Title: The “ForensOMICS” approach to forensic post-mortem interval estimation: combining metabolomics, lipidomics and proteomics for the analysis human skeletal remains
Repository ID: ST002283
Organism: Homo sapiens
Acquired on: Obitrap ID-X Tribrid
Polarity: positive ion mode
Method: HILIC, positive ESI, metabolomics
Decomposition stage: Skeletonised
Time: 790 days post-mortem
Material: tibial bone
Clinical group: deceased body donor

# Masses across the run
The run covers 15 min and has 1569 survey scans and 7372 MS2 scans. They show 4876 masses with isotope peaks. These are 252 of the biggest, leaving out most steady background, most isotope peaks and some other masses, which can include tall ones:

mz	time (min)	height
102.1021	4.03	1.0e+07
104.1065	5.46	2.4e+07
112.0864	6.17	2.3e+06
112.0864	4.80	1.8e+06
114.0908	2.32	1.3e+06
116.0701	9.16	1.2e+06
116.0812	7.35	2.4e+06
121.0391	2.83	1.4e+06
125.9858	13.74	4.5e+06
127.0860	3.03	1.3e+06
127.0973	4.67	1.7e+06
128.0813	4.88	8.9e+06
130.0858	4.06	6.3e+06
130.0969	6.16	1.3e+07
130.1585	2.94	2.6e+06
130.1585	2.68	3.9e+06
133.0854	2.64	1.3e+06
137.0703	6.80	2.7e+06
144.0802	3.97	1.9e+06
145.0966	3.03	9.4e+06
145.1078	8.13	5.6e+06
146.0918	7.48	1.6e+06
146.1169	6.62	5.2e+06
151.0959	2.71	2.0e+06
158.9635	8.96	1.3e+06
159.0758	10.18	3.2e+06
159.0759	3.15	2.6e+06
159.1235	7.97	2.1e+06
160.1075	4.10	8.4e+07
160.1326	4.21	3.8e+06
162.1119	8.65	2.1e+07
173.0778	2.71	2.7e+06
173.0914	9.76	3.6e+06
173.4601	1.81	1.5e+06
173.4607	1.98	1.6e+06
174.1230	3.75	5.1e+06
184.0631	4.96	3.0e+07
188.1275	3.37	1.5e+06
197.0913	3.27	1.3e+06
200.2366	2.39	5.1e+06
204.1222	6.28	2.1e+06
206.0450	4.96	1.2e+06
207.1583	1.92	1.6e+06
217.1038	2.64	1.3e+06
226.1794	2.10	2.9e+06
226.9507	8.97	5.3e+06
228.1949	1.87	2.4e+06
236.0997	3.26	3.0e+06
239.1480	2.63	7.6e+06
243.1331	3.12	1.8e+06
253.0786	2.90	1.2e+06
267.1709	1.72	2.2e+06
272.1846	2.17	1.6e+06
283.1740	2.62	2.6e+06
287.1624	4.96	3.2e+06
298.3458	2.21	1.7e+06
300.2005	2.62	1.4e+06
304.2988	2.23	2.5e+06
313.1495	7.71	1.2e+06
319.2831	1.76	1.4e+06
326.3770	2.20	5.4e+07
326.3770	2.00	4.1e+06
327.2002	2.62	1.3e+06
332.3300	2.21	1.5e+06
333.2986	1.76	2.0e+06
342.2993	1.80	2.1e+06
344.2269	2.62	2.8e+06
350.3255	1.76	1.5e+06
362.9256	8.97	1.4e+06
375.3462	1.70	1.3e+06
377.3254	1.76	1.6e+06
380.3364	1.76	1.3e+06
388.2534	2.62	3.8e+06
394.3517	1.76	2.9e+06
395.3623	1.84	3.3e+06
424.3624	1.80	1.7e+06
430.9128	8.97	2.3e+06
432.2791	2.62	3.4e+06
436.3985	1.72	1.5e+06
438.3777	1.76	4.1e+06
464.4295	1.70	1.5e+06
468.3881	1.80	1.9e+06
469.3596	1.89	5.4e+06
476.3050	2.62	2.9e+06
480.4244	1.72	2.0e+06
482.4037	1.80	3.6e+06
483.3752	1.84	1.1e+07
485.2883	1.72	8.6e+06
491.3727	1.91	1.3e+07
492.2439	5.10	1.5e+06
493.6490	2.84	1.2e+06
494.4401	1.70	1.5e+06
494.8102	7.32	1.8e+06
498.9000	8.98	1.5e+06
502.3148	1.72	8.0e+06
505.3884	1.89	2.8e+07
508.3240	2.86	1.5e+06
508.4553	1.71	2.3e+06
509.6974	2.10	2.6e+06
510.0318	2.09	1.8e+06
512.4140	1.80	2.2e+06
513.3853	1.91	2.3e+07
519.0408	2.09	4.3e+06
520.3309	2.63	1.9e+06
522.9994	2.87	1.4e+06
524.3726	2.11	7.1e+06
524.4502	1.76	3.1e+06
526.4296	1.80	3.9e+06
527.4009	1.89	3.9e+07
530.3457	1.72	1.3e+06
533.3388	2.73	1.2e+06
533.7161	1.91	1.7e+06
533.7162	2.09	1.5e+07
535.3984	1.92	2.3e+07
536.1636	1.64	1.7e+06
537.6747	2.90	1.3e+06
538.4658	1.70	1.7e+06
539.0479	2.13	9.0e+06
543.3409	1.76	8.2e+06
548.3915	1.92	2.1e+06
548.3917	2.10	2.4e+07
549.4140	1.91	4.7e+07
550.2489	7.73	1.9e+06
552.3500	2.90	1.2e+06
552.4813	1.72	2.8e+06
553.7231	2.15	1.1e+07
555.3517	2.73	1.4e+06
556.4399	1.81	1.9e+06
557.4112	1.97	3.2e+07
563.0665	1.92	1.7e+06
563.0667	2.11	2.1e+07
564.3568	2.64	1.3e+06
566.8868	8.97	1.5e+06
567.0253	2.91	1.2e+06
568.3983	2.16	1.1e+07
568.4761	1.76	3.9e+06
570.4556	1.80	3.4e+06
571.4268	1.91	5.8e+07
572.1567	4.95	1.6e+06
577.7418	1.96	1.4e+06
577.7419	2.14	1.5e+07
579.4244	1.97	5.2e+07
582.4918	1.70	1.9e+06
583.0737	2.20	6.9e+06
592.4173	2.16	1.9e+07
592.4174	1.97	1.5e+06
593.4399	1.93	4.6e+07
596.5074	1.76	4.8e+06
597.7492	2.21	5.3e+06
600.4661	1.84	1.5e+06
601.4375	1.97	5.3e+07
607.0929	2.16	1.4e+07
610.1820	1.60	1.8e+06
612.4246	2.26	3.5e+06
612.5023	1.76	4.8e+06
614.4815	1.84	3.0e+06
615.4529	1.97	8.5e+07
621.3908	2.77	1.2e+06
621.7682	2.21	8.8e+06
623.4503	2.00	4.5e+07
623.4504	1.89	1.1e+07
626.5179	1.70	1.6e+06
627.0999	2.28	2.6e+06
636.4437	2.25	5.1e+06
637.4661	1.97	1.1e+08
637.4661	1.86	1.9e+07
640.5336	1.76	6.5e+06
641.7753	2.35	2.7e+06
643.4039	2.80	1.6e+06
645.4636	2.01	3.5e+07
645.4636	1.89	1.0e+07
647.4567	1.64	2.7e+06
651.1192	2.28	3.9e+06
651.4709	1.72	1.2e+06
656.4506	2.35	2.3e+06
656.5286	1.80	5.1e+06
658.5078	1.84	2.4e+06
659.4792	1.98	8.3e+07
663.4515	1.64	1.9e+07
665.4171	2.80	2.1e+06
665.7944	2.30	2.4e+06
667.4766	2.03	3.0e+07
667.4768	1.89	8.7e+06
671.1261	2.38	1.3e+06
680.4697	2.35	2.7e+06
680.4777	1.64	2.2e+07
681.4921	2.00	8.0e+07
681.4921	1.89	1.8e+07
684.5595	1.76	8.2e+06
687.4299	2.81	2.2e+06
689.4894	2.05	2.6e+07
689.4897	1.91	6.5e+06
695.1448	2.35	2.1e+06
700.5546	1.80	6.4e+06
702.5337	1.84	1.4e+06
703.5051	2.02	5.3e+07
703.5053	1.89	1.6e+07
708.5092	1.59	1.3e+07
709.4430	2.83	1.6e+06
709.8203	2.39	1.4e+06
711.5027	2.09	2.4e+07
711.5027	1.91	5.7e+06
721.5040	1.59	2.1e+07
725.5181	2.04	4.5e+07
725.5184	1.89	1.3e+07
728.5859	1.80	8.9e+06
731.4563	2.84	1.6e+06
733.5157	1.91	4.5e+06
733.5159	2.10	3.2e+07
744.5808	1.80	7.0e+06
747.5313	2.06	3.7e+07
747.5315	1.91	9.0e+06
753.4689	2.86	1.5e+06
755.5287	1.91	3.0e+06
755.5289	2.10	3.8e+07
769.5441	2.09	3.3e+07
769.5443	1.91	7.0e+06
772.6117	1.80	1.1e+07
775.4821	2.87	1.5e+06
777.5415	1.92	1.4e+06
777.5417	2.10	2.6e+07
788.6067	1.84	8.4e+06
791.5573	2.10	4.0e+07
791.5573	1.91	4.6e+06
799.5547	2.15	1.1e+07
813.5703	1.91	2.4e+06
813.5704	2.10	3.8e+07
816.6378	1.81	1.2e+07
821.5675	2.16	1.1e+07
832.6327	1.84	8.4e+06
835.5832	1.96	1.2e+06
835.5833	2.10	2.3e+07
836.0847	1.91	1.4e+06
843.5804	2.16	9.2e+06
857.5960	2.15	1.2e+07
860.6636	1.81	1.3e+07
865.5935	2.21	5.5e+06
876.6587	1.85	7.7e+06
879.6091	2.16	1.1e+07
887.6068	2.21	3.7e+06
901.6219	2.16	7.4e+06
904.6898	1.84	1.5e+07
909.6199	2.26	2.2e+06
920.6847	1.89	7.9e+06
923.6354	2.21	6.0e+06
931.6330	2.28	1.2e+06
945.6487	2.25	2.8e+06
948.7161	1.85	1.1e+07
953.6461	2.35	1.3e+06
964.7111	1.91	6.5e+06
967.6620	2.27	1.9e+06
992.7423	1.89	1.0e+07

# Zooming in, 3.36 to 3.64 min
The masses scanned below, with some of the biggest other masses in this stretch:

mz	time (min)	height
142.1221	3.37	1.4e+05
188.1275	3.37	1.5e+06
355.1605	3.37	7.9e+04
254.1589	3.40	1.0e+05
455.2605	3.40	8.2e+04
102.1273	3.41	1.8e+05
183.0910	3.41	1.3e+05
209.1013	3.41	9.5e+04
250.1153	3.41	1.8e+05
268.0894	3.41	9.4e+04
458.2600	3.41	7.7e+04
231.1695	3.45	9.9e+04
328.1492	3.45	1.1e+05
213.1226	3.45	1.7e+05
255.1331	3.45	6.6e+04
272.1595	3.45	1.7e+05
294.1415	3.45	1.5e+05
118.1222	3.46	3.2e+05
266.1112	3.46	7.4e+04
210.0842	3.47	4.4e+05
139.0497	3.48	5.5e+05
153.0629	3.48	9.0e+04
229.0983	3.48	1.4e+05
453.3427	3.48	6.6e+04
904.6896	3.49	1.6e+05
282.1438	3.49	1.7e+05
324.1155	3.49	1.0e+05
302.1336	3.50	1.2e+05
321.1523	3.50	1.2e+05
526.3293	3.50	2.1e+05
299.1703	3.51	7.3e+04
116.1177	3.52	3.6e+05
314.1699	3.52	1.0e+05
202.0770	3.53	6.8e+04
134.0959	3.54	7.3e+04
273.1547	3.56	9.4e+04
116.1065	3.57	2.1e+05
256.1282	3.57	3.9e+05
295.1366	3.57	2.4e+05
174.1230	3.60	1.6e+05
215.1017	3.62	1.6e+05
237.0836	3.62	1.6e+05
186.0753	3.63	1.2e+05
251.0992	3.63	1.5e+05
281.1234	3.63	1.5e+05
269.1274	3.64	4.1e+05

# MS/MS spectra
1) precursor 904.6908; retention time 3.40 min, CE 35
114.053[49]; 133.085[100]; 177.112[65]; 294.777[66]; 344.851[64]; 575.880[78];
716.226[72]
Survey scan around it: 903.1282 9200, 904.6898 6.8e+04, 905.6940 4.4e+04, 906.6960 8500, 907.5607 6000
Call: Tentative composition C46H98NO15+. This scan alone may not settle the call. Much of the strong signal is not assigned to this ion.

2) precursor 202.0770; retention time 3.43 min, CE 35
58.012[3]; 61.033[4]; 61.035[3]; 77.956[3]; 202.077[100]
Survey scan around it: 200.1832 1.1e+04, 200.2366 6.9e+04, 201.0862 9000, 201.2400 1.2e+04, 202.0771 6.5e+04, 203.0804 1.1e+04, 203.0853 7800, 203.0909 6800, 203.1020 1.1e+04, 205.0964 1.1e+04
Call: Likely inorganic or metal-containing ion. This scan alone may not settle the call.

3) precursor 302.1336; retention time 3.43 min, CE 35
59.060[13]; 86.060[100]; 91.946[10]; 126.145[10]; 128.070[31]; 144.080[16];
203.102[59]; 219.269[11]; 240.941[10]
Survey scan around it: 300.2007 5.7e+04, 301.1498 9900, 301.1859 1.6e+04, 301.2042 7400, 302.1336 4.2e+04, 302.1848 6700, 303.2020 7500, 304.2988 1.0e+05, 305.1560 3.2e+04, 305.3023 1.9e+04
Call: Ion C12H20N3O6+, likely [M+H]+ of C12H19N3O6; structure open.
Peaks:
203.102 C8H15N2O4+
144.080 C10H10N+
128.070 C6H10NO2+
86.060 C4H8NO+
59.060 C2H7N2+

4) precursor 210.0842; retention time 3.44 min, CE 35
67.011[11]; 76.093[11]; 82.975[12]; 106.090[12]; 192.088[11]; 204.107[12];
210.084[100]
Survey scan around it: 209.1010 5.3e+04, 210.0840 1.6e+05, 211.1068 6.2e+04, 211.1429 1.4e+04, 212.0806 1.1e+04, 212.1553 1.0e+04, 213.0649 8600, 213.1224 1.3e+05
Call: Tentative composition C7H13N3NaO3+. This ion alone may not settle the call.

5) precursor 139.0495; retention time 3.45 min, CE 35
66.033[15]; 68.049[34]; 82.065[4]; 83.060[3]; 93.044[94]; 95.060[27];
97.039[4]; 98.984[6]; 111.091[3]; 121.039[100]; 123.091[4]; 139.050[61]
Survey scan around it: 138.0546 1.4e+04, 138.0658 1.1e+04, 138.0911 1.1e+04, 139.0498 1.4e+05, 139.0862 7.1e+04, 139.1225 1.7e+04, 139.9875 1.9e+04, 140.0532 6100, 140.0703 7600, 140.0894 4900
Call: [M+H]+, C6H6N2O2, O=C(O)C=Cc1cnc[nH]1, Urocanic acid [level 2].
Peaks:
139.050 C6H7N2O2+ (precursor)
121.039 C6H5N2O+
97.039 C4H5N2O+
95.060 C5H7N2+
93.044 C5H5N2+
68.049 C4H6N+
66.033 C4H4N+

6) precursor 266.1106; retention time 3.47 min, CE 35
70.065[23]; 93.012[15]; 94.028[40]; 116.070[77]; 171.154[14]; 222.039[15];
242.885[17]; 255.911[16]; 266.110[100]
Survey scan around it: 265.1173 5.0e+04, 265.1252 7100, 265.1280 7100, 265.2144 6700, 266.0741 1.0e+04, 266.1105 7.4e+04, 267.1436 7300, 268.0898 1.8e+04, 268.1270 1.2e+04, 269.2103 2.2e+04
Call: Unassigned.

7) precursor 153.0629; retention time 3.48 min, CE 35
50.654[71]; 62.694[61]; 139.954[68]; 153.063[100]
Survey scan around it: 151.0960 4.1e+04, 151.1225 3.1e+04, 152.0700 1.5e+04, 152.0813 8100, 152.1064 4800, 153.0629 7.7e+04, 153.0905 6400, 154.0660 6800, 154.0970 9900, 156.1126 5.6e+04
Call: Ion formula C5H10N2NaO2+; adduct and structure open. This ion alone may not settle the call. Much of the strong signal is not assigned to this ion.

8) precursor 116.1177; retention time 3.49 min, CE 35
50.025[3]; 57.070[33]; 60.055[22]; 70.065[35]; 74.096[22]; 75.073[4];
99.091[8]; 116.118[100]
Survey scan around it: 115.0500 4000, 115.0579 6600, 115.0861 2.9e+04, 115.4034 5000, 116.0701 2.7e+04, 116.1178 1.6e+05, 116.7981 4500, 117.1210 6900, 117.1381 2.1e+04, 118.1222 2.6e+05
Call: Ion C5H14N3+, likely [M+H]+ of C5H13N3; structure open.
Possible structures for C5H13N3 [M+H]+ (probability):
2-butylguanidine, CCCCN=C(N)N, p=0.22
something else, p=0.78
Peaks:
116.118 C5H14N3+ (precursor)
99.091 C5H11N2+
74.096 C4H12N+
70.065 C4H8N+
57.070 C4H9+

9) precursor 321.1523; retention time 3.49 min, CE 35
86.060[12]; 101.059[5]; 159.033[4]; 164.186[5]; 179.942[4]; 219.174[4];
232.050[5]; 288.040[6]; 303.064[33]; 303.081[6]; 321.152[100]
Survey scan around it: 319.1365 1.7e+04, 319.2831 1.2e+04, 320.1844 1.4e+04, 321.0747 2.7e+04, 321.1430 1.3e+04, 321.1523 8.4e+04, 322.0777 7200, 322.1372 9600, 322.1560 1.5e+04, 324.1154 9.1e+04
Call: Ion formula C13H22N4NaO4+; adduct and structure open. This ion alone may not settle the call.

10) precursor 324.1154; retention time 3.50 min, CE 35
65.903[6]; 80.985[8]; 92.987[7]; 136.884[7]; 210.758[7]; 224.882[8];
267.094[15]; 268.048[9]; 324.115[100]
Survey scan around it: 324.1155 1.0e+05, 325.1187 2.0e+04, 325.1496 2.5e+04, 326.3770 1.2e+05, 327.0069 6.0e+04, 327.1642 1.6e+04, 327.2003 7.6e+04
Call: Elutes with scan 3, and the two masses fit one molecule, C12H19N3O6, as [M+H]+ there and [M+Na]+ here. So this ion is probably C12H19N3NaO6+.

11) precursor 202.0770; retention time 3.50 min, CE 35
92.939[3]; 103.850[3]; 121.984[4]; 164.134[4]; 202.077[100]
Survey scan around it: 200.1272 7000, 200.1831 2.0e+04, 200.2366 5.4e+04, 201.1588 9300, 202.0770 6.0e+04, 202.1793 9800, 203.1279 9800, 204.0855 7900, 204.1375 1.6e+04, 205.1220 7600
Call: Likely inorganic or metal-containing ion. This scan alone may not settle the call.

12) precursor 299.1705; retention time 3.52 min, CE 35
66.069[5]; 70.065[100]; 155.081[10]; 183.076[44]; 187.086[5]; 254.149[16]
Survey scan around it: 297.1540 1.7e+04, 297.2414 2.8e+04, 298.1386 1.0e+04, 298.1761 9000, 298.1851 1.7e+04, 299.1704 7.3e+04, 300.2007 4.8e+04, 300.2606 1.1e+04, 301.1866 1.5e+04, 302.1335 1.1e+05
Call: Ion formula C13H23N4O4+; adduct and structure open.
Peaks:
254.149 C12H20N3O3+
187.086 C11H11N2O+
183.076 C8H11N2O3+
155.081 C7H11N2O2+
70.065 C4H8N+

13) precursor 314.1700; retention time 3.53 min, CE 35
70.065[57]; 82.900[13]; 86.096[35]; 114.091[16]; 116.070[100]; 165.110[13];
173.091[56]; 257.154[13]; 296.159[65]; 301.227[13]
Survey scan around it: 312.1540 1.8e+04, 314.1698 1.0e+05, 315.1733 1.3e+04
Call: Ion C14H24N3O5+, likely [M+H]+ of C14H23N3O5; structure open.
Possible structures for C14H23N3O5 [M+H]+ (probability):
CC(C)CC(NC=O)C(=O)NCC(=O)N1CCCC1C(=O)O (in silico), p=0.09
CCC(C)C(NC=O)C(=O)NCC(=O)N1CCCC1C(=O)O (in silico), p=0.05
something else, p=0.86
Peaks:
296.159 C14H22N3O4+
173.091 C7H13N2O3+
165.110 C7H17O4+
116.070 C5H10NO2+
114.091 C6H12NO+
86.096 C5H12N+
70.065 C4H8N+

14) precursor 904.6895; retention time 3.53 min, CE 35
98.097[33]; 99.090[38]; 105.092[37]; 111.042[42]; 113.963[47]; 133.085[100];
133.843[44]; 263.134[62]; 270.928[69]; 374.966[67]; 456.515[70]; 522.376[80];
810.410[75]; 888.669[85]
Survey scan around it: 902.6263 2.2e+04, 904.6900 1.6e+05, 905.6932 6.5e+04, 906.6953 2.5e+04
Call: Tentative composition C46H98NO15+. This scan alone may not settle the call. Much of the strong signal is not assigned to this ion.

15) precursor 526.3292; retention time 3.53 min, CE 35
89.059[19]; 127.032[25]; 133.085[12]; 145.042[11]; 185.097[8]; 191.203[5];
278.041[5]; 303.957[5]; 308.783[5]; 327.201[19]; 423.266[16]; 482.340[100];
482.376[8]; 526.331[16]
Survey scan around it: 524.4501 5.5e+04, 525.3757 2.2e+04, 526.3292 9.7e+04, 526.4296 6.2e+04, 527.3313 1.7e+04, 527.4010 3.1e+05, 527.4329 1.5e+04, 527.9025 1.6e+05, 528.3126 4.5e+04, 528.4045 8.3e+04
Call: Losses from the precursor: CO2 to 482.340.

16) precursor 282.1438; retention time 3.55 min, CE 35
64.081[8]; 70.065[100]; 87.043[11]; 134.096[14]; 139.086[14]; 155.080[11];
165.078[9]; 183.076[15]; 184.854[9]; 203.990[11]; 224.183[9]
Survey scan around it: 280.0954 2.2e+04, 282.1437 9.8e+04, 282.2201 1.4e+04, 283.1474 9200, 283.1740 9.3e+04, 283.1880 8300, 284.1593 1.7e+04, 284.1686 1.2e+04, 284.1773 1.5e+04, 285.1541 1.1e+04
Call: Tentative composition C13H20N3O4+.
Peaks:
183.076 C8H11N2O3+
155.080 C7H11N2O2+
139.086 C7H11N2O+
134.096 C9H12N+
87.043 C4H7O2+
70.065 C4H8N+

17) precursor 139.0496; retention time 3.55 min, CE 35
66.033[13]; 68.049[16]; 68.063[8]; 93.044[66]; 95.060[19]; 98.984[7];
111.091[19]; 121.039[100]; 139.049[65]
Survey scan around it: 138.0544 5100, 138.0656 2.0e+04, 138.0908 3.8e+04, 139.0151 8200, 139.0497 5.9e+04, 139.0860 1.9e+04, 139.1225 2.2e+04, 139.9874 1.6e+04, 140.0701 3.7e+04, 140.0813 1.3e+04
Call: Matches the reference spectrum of Urocanic acid. Formula C6H6N2O2, ion [M+H]+, structure O=C(O)C=Cc1cnc[nH]1.
Peaks:
139.049 C6H7N2O2+ (precursor)
121.039 C6H5N2O+
95.060 C5H7N2+
93.044 C5H5N2+
68.049 C4H6N+
66.033 C4H4N+

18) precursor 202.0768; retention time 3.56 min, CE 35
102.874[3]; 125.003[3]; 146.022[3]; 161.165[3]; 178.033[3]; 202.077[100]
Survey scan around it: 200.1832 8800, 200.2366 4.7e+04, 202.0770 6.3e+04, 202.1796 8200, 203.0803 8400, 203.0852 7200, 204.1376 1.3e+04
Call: Likely inorganic or metal-containing ion. This scan alone may not settle the call.

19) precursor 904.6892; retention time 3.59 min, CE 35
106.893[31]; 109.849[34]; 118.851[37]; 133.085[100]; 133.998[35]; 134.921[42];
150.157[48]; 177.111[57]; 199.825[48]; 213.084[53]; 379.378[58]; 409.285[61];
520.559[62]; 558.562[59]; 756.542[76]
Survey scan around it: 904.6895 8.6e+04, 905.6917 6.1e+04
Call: Tentative composition C46H98NO15+. This scan alone may not settle the call.

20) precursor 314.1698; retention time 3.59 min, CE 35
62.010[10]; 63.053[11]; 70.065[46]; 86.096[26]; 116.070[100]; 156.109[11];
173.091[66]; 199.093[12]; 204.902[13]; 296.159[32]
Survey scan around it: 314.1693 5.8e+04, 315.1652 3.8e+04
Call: Ion C14H24N3O5+, likely [M+H]+ of C14H23N3O5; structure open.
Possible structures for C14H23N3O5 [M+H]+ (probability):
CC(C)CC(NC=O)C(=O)NCC(=O)N1CCCC1C(=O)O (in silico), p=0.09
CCC(C)C(NC=O)C(=O)NCC(=O)N1CCCC1C(=O)O (in silico), p=0.05
something else, p=0.86
Peaks:
296.159 C14H22N3O4+
199.093 C8H13N3O3+•
173.091 C7H13N2O3+
116.070 C5H10NO2+
86.096 C5H12N+
70.065 C4H8N+

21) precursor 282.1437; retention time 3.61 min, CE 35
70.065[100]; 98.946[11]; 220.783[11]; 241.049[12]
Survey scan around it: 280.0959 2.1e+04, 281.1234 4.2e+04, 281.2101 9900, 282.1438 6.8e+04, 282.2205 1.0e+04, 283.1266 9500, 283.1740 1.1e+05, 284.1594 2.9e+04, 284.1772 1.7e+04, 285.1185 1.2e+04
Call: Tentative composition C13H20N3O4+.
Peaks:
70.065 C4H8N+

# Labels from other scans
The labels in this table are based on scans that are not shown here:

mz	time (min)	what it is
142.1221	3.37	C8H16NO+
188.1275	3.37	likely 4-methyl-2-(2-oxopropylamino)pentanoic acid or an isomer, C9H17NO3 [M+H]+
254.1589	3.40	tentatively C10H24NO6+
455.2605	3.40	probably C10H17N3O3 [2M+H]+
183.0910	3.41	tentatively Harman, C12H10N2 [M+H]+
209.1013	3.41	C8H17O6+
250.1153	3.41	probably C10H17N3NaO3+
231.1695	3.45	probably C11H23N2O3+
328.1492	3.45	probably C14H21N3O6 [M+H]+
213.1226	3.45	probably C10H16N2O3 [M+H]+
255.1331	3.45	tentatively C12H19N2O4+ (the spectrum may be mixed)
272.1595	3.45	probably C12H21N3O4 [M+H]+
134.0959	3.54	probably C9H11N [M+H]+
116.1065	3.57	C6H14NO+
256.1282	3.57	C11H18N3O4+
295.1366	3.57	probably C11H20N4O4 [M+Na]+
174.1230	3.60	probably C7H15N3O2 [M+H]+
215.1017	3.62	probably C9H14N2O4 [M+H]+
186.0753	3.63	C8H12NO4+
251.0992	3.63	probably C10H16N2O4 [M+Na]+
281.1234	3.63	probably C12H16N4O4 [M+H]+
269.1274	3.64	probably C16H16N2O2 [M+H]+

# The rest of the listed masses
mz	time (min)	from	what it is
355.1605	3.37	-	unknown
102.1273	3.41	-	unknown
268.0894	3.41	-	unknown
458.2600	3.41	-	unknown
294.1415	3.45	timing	probably [M+Na]+ of the molecule that gives 272.1595 (C12H21N3O4)
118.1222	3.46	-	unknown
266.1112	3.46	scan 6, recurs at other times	unknown (perhaps background, or a peak's tail)
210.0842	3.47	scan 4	tentatively C7H13N3NaO3+
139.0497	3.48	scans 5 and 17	putatively Urocanic acid, C6H6N2O2 [M+H]+
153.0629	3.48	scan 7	probably C5H10N2NaO2+ (the spectrum may be mixed)
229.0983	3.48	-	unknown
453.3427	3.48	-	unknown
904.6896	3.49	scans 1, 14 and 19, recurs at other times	tentatively C46H98NO15+ (the spectrum may be mixed) (perhaps background, or a peak's tail)
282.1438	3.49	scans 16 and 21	tentatively C13H20N3O4+
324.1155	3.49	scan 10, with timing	probably [M+Na]+ of the molecule that gives 302.1336 (C12H19N3O6)
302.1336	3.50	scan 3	probably C12H19N3O6 [M+H]+
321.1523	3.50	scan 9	probably C13H22N4NaO4+
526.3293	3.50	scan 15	unknown
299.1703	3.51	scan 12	C13H23N4O4+
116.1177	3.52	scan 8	probably C5H13N3 [M+H]+
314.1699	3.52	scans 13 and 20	probably C14H23N3O5 [M+H]+
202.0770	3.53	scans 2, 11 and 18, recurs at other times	probably an inorganic or metal-containing ion (perhaps background, or a peak's tail)
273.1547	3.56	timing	probably [M+H]+ of the molecule that gives 295.1366 (C11H20N4O4)
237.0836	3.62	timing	probably [M+Na]+ of the molecule that gives 215.1017 (C9H14N2O4)

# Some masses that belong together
- At 3.45 min, 2 masses probably come from one molecule, C12H21N3O4: 272.1595 [M+H]+ and 294.1415 [M+Na]+.
- At 3.50 min, 2 masses probably come from one molecule, C12H19N3O6: 302.1336 [M+H]+ and 324.1155 [M+Na]+.
- At 3.57 min, 2 masses probably come from one molecule, C11H20N4O4: 295.1366 [M+Na]+ and 273.1547 [M+H]+.
- At 3.62 min, 2 masses probably come from one molecule, C9H14N2O4: 215.1017 [M+H]+ and 237.0836 [M+Na]+.